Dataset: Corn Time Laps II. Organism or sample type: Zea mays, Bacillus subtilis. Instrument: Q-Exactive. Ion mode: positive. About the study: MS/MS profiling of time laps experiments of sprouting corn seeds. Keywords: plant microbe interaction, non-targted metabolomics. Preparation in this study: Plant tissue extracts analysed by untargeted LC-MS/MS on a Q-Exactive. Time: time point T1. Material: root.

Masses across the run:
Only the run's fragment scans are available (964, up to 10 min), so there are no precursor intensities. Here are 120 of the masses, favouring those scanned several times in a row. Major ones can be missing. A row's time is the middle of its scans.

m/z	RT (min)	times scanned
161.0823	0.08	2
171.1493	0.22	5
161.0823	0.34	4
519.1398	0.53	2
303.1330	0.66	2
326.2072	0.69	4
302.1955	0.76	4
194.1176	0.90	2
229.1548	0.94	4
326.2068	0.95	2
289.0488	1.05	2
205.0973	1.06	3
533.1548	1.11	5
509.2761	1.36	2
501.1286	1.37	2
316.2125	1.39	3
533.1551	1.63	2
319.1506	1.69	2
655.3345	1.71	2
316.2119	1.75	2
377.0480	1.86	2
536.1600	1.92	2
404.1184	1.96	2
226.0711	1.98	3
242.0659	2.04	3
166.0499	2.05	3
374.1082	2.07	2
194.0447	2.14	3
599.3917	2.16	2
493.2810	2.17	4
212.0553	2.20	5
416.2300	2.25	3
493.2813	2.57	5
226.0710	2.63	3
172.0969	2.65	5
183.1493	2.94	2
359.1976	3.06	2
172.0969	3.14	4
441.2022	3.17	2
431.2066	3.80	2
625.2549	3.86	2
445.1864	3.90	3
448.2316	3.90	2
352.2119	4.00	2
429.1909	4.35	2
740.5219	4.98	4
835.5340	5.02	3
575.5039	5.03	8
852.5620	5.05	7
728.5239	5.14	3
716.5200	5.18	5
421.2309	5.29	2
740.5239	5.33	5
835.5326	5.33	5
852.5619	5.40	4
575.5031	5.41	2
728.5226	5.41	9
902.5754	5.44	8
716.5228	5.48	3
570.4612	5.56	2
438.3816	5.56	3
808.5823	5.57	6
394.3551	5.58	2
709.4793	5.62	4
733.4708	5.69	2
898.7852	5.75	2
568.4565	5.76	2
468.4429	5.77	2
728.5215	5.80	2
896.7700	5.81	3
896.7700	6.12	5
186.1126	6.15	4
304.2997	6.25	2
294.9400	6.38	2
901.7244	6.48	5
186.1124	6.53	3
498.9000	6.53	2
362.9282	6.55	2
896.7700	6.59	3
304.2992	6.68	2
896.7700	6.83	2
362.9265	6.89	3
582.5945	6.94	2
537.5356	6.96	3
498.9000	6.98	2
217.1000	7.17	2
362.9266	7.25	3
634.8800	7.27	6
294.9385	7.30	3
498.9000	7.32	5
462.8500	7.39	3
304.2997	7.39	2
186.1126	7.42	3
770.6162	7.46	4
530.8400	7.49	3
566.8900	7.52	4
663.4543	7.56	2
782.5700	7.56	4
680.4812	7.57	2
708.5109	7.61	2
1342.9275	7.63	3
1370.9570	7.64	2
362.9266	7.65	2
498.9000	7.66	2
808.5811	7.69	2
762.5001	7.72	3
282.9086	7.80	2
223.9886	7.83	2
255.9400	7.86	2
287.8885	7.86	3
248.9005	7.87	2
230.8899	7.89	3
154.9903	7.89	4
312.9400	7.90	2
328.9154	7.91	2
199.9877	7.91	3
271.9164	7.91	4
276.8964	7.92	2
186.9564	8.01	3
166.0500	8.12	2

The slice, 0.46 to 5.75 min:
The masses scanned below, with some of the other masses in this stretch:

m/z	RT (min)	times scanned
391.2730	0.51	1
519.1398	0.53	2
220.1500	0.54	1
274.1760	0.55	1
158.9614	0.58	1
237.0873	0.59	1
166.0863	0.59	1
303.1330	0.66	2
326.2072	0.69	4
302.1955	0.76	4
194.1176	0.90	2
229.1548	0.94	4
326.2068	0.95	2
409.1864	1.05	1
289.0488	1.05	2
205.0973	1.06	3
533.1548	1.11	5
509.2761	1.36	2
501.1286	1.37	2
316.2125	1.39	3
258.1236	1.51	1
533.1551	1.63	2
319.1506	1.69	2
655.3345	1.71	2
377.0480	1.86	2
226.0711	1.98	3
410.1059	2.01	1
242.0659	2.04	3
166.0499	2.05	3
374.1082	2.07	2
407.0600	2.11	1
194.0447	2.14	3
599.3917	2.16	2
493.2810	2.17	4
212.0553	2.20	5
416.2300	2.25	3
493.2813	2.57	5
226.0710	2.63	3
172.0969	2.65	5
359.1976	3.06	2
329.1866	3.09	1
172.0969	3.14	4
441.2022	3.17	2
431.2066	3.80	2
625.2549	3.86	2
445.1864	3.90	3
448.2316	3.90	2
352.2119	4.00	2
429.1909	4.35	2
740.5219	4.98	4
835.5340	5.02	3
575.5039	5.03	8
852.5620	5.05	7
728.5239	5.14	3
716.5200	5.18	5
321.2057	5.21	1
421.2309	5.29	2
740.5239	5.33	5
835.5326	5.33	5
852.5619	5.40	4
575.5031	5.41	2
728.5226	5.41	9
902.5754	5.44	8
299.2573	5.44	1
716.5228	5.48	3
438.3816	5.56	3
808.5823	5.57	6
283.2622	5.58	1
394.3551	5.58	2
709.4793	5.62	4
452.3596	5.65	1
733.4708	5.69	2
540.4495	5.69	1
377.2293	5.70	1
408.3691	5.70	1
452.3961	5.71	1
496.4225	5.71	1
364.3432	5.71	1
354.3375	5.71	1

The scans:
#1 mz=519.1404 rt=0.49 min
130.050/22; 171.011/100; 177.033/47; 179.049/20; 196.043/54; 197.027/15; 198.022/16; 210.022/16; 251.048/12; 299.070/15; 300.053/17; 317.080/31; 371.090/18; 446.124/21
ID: Ion C19H27N4O11S+, likely [M+H]+ of C19H26N4O11S; structure open. (p = 0.81)

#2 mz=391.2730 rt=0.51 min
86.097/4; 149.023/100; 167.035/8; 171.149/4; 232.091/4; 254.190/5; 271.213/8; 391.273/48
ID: Ion formula probably C21H35N4O3+. This scan alone may not settle the call. (p = 0.73)

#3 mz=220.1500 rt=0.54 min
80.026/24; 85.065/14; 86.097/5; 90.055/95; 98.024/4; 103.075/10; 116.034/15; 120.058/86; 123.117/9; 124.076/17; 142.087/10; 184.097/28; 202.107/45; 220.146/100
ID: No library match. No confident formula.

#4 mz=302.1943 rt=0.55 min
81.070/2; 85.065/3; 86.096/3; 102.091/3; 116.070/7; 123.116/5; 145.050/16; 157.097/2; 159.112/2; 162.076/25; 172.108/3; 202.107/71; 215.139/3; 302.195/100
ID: [M+H]+ of C15H27NO5, probably CC1(C)CC(O)CC(C)(C)N1CCOC(=O)CCC(=O)O. (p = 0.72).
Candidates for C15H27NO5 [M+H]+, with the chance of each:
- CC1(C)CC(O)CC(C)(C)N1CCOC(=O)CCC(=O)O 0.72
- other 0.28

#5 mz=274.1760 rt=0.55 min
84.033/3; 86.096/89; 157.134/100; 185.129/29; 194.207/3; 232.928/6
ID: Ion C12H24N3O4+, likely [M+H]+ of C12H23N3O4; structure open. (p = 0.99). Likely class: Polypeptides.
Candidates for C12H23N3O4 [M+H]+, with the chance of each:
- Leu-Ala-Ala, CC(C)CC(N)C(=O)NC(C)C(=O)NC(C)C(=O)O 0.27
- Ile-Ala-Ala, CCC(C)C(N)C(=O)NC(C)C(=O)NC(C)C(=O)O 0.11
- Ala-Ile-Ala, CCC(C)C(NC(=O)C(C)N)C(=O)NC(C)C(=O)O 0.06
- Ala-Leu-Ala, CC(C)CC(NC(=O)C(C)N)C(=O)NC(C)C(=O)O 0.04
- other 0.52

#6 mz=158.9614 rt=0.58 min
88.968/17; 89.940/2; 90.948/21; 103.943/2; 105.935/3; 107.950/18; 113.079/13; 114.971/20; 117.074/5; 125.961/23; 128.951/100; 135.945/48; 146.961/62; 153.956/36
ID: Likely salt cluster ion. (p = 0.80)

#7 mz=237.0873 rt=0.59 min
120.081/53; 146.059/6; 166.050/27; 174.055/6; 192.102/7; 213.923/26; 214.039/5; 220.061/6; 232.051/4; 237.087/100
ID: Ion C11H13N2O4+, likely [M+H]+ of C11H12N2O4; structure open. This scan alone may not settle the call. (p = 0.79)

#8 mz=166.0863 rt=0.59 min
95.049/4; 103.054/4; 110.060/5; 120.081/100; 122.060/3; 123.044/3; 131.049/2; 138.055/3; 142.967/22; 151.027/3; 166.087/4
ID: [M+H]+ of C9H11NO2, probably Phenylalanine, NC(Cc1ccccc1)C(=O)O. (p = 0.88). Likely class: Carboxylic acids and derivatives.
Candidates for C9H11NO2 [M+H]+, with the chance of each:
- Phenylalanine, NC(Cc1ccccc1)C(=O)O 0.88
- other 0.12

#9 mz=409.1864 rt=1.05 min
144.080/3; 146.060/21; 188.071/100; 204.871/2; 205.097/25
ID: Ion formula C22H25N4O4+; adduct and structure open. (p = 0.99) Likely class: Indoles and derivatives.

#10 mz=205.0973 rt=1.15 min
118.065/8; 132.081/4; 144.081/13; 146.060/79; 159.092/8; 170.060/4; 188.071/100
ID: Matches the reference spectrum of Tryptophan. Formula C11H12N2O2, ion [M+H]+, structure NC(Cc1c[nH]c2ccccc12)C(=O)O. Ambiguous: O=C(O)CNCc1c[nH]c2ccccc12 fits too.

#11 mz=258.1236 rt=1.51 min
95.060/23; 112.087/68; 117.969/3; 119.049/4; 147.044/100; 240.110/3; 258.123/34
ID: Ion C14H16N3O2+, likely [M+H]+ of C14H15N3O2; structure open. (p = 1.00) Likely class: Cinnamic acids and derivatives.

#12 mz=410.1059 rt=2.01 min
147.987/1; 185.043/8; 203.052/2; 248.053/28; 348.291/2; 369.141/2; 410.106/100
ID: Ion formula C16H21NNaO10+; adduct and structure open. May be an in-source fragment. (p = 0.98)

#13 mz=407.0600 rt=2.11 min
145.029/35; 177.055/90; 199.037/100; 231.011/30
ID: Ion C16H16NaO11+, likely [M+Na]+ of C16H16O11; structure open. (p = 0.99).
Candidates for C16H16O11 [M+Na]+, with the chance of each:
- 2-Feruloylhydroxycitric acid, COc1cc(C=CC(=O)OC(C(=O)O)C(O)(CC(=O)O)C(=O)O)ccc1O 0.45
- other 0.55

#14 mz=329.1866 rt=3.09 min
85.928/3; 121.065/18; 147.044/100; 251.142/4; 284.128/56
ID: Ion formula C19H25N2O3+; adduct and structure open. (p = 0.99)

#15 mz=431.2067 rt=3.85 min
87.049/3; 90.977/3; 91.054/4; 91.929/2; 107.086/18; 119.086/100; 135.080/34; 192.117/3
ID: Ion formula C24H31O7+; adduct and structure open. (p = 0.98)

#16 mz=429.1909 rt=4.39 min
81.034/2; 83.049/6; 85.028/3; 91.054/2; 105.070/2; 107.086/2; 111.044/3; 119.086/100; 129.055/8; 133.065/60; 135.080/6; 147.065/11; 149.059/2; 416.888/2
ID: Ion formula C24H29O7+; adduct and structure open. (p = 0.94)

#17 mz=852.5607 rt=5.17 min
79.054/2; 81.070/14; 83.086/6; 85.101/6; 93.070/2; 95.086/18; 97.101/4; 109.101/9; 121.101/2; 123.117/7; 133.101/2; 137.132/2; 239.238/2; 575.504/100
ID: Lipid: PI 34:2 (C43H79O13P, [M+NH4]+).

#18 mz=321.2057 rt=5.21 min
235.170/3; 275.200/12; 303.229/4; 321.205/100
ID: Ion formula C19H29O4+; adduct and structure open. (p = 0.98)

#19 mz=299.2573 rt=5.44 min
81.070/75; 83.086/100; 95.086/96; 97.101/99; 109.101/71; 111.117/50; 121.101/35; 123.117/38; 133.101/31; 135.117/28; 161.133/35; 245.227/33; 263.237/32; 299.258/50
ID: Ion formula C18H35O3+; adduct and structure open. (p = 1.00)

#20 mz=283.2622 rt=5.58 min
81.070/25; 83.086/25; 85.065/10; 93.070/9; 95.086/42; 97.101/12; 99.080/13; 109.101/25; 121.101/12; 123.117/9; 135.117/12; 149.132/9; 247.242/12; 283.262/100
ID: Level 3: C18H34O2 | [M+H]+ | FA 18:1 or isomer.

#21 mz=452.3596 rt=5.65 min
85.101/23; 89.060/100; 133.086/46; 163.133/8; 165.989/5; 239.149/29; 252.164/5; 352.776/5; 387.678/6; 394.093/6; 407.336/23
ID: Ion C23H50NO7+, likely [M+NH4]+ of C23H46O7; structure open. (p = 0.92). Likely class: Carboxylic acids and derivatives.
Candidates for C23H46O7 [M+NH4]+, with the chance of each:
- C=CCCCCCCCCCOCCOCCOCCOCCOCCOCCO 0.08
- CCCCCCCCCCCCOCCOCCOCCOCCOCCOC=O (in silico) 0.08
- other 0.84

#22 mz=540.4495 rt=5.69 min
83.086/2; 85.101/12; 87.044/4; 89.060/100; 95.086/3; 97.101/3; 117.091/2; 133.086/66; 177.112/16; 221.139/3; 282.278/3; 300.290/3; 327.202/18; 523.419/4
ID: Tentatively CCCCCCCCCCCCCCOCCOCCOCCOCCOCCOCCOCCO or a related isomer (C28H58O8, [M+NH4]+). (p = 0.60) Likely class: Organooxygen compounds.

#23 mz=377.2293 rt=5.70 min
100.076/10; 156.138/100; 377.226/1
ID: Ion formula probably C20H34NaO5+. Another ion of the same compound would help confirm this. Some main peaks are unassigned, so the spectrum may be mixed.

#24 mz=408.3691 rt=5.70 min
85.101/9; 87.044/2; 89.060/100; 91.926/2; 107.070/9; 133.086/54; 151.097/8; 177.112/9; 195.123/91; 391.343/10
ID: Tentatively 2-[2-[2-(2-tetradecoxyethoxy)ethoxy]ethoxy]ethanol, CCCCCCCCCCCCCCOCCOCCOCCOCCO or a related isomer (C22H46O5, [M+NH4]+). (p = 0.64) Likely class: Organooxygen compounds.

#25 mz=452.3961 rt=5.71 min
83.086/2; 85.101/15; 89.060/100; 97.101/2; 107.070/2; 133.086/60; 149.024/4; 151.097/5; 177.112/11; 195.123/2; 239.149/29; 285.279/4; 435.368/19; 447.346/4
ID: Tentatively CCCCCCCCCCCCCCOCCOCCOCCOCCOCCO or a related isomer (C24H50O6, [M+NH4]+). (p = 0.55)

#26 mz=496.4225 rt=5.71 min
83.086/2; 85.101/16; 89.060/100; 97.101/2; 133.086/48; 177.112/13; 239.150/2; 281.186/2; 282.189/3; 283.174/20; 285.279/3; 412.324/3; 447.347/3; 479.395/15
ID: Ion C26H58NO7+, likely [M+NH4]+ of C26H54O7; structure open. This scan alone may not settle the call. (p = 0.84).
Candidates for C26H54O7 [M+NH4]+, with the chance of each:
- 3,6,9,12,15,18-Hexaoxadotriacontan-1-ol, CCCCCCCCCCCCCCOCCOCCOCCOCCOCCOCCO 0.28
- CCCCCCCCCCCCC(C)OCCOCCOCCOCCOCCOCCO (in silico) 0.05
- other 0.67

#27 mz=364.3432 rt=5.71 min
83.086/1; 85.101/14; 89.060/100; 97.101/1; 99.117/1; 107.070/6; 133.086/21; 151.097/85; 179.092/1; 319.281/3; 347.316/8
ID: Tentatively 2-[2-(2-tetradecoxyethoxy)ethoxy]ethanol, CCCCCCCCCCCCCCOCCOCCOCCO or a related isomer (C20H42O4, [M+NH4]+). (p = 0.61)

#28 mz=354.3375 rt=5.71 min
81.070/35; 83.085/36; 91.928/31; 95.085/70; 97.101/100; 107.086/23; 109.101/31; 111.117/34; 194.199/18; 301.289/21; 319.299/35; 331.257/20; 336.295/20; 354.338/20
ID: Ion formula C22H44NO2+; adduct and structure open. (p = 0.92)

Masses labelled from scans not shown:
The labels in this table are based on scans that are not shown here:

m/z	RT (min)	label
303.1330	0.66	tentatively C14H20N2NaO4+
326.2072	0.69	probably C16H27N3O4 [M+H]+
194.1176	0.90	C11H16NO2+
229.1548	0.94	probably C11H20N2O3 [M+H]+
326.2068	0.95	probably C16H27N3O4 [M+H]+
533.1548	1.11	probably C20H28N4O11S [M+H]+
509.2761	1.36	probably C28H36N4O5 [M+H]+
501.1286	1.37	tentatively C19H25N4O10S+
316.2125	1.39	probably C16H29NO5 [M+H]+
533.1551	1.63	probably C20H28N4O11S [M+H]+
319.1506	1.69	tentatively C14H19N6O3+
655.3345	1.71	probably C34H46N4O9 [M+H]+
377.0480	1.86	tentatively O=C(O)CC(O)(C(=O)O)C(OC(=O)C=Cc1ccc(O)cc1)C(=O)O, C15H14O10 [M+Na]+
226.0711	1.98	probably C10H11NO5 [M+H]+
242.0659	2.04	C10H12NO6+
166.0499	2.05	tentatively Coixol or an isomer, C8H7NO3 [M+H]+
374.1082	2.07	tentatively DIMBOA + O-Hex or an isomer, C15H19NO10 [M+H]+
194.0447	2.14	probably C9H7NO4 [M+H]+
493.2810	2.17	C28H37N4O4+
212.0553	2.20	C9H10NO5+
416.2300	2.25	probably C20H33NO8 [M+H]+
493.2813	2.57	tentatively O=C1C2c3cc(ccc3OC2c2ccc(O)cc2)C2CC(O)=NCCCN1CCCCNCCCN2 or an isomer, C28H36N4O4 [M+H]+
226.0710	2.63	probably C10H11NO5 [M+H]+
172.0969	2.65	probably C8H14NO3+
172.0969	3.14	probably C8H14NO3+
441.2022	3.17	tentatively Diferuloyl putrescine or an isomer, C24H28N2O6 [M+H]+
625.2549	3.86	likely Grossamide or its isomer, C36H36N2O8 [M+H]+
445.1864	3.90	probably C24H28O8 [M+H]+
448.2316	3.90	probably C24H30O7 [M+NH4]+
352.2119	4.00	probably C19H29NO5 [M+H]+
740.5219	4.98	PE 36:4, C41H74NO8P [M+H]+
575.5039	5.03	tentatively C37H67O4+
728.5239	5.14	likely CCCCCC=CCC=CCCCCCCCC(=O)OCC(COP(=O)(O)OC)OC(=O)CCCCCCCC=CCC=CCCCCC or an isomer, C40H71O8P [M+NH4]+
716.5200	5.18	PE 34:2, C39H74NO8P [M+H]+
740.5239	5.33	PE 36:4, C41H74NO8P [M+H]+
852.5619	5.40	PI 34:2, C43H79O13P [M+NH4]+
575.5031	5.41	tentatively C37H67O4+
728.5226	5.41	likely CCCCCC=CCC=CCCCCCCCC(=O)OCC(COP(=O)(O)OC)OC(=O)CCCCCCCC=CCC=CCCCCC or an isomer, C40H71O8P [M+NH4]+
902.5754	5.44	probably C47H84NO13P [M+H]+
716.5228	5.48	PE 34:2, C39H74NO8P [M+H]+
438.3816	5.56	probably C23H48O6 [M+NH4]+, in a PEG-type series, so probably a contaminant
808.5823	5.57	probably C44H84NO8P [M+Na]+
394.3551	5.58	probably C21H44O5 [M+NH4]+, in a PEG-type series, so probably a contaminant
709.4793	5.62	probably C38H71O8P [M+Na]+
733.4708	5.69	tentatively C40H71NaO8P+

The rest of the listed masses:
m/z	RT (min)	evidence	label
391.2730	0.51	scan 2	tentatively C21H35N4O3+
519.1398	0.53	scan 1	probably C19H26N4O11S [M+H]+
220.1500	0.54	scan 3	not assigned
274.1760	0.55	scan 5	probably C12H23N3O4 [M+H]+
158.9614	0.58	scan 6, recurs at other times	probably a salt cluster ion (perhaps background, or a peak's tail)
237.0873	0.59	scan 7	probably C11H12N2O4 [M+H]+
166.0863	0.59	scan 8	likely Phenylalanine, C9H11NO2 [M+H]+
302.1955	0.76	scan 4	likely CC1(C)CC(O)CC(C)(C)N1CCOC(=O)CCC(=O)O, C15H27NO5 [M+H]+, usually a lab contaminant
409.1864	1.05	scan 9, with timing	probably [2M+H]+ of the molecule that gives 205.0973 (putatively Tryptophan or an isomer)
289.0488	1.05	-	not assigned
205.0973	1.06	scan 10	putatively Tryptophan or an isomer, C11H12N2O2 [M+H]+
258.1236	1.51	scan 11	probably C14H15N3O2 [M+H]+
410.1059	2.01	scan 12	C16H21NNaO10+
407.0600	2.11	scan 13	probably C16H16O11 [M+Na]+
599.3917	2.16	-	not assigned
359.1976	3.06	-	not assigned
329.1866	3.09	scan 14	C19H25N2O3+
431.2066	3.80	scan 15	C24H31O7+
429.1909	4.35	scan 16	C24H29O7+
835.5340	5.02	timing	probably [M+H]+ of the molecule that gives 852.5620 (PI 34:2)
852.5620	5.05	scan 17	PI 34:2, C43H79O13P [M+NH4]+
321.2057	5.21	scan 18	C19H29O4+
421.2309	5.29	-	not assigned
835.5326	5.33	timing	probably [M+H]+ of the molecule that gives 852.5619 (PI 34:2)
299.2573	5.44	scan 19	C18H35O3+
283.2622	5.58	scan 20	tentatively FA 18:1 or an isomer, C18H34O2 [M+H]+
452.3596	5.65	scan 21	probably C23H46O7 [M+NH4]+
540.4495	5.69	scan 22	tentatively CCCCCCCCCCCCCCOCCOCCOCCOCCOCCOCCOCCO or an isomer, C28H58O8 [M+NH4]+, usually a lab contaminant
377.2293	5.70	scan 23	tentatively C20H34NaO5+ (the spectrum may be mixed)
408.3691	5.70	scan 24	tentatively 2-[2-[2-(2-tetradecoxyethoxy)ethoxy]ethoxy]ethanol or an isomer, C22H46O5 [M+NH4]+, usually a lab contaminant
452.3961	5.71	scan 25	tentatively CCCCCCCCCCCCCCOCCOCCOCCOCCOCCO or an isomer, C24H50O6 [M+NH4]+, usually a lab contaminant
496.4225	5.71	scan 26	probably C26H54O7 [M+NH4]+, in a PEG-type series, so probably a contaminant
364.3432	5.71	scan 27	tentatively 2-[2-(2-tetradecoxyethoxy)ethoxy]ethanol or an isomer, C20H42O4 [M+NH4]+, usually a lab contaminant
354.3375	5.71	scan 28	C22H44NO2+

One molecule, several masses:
- At 1.06 min, 2 masses probably come from one molecule, putatively Tryptophan or an isomer (C11H12N2O2): 205.0973 [M+H]+ and 409.1864 [2M+H]+.
- At 5.05 min, 2 masses probably come from one molecule, PI 34:2 (C43H79O13P): 852.5620 [M+NH4]+ and 835.5340 [M+H]+.
- At 5.40 min, 2 masses probably come from one molecule, PI 34:2 (C43H79O13P): 852.5619 [M+NH4]+ and 835.5326 [M+H]+.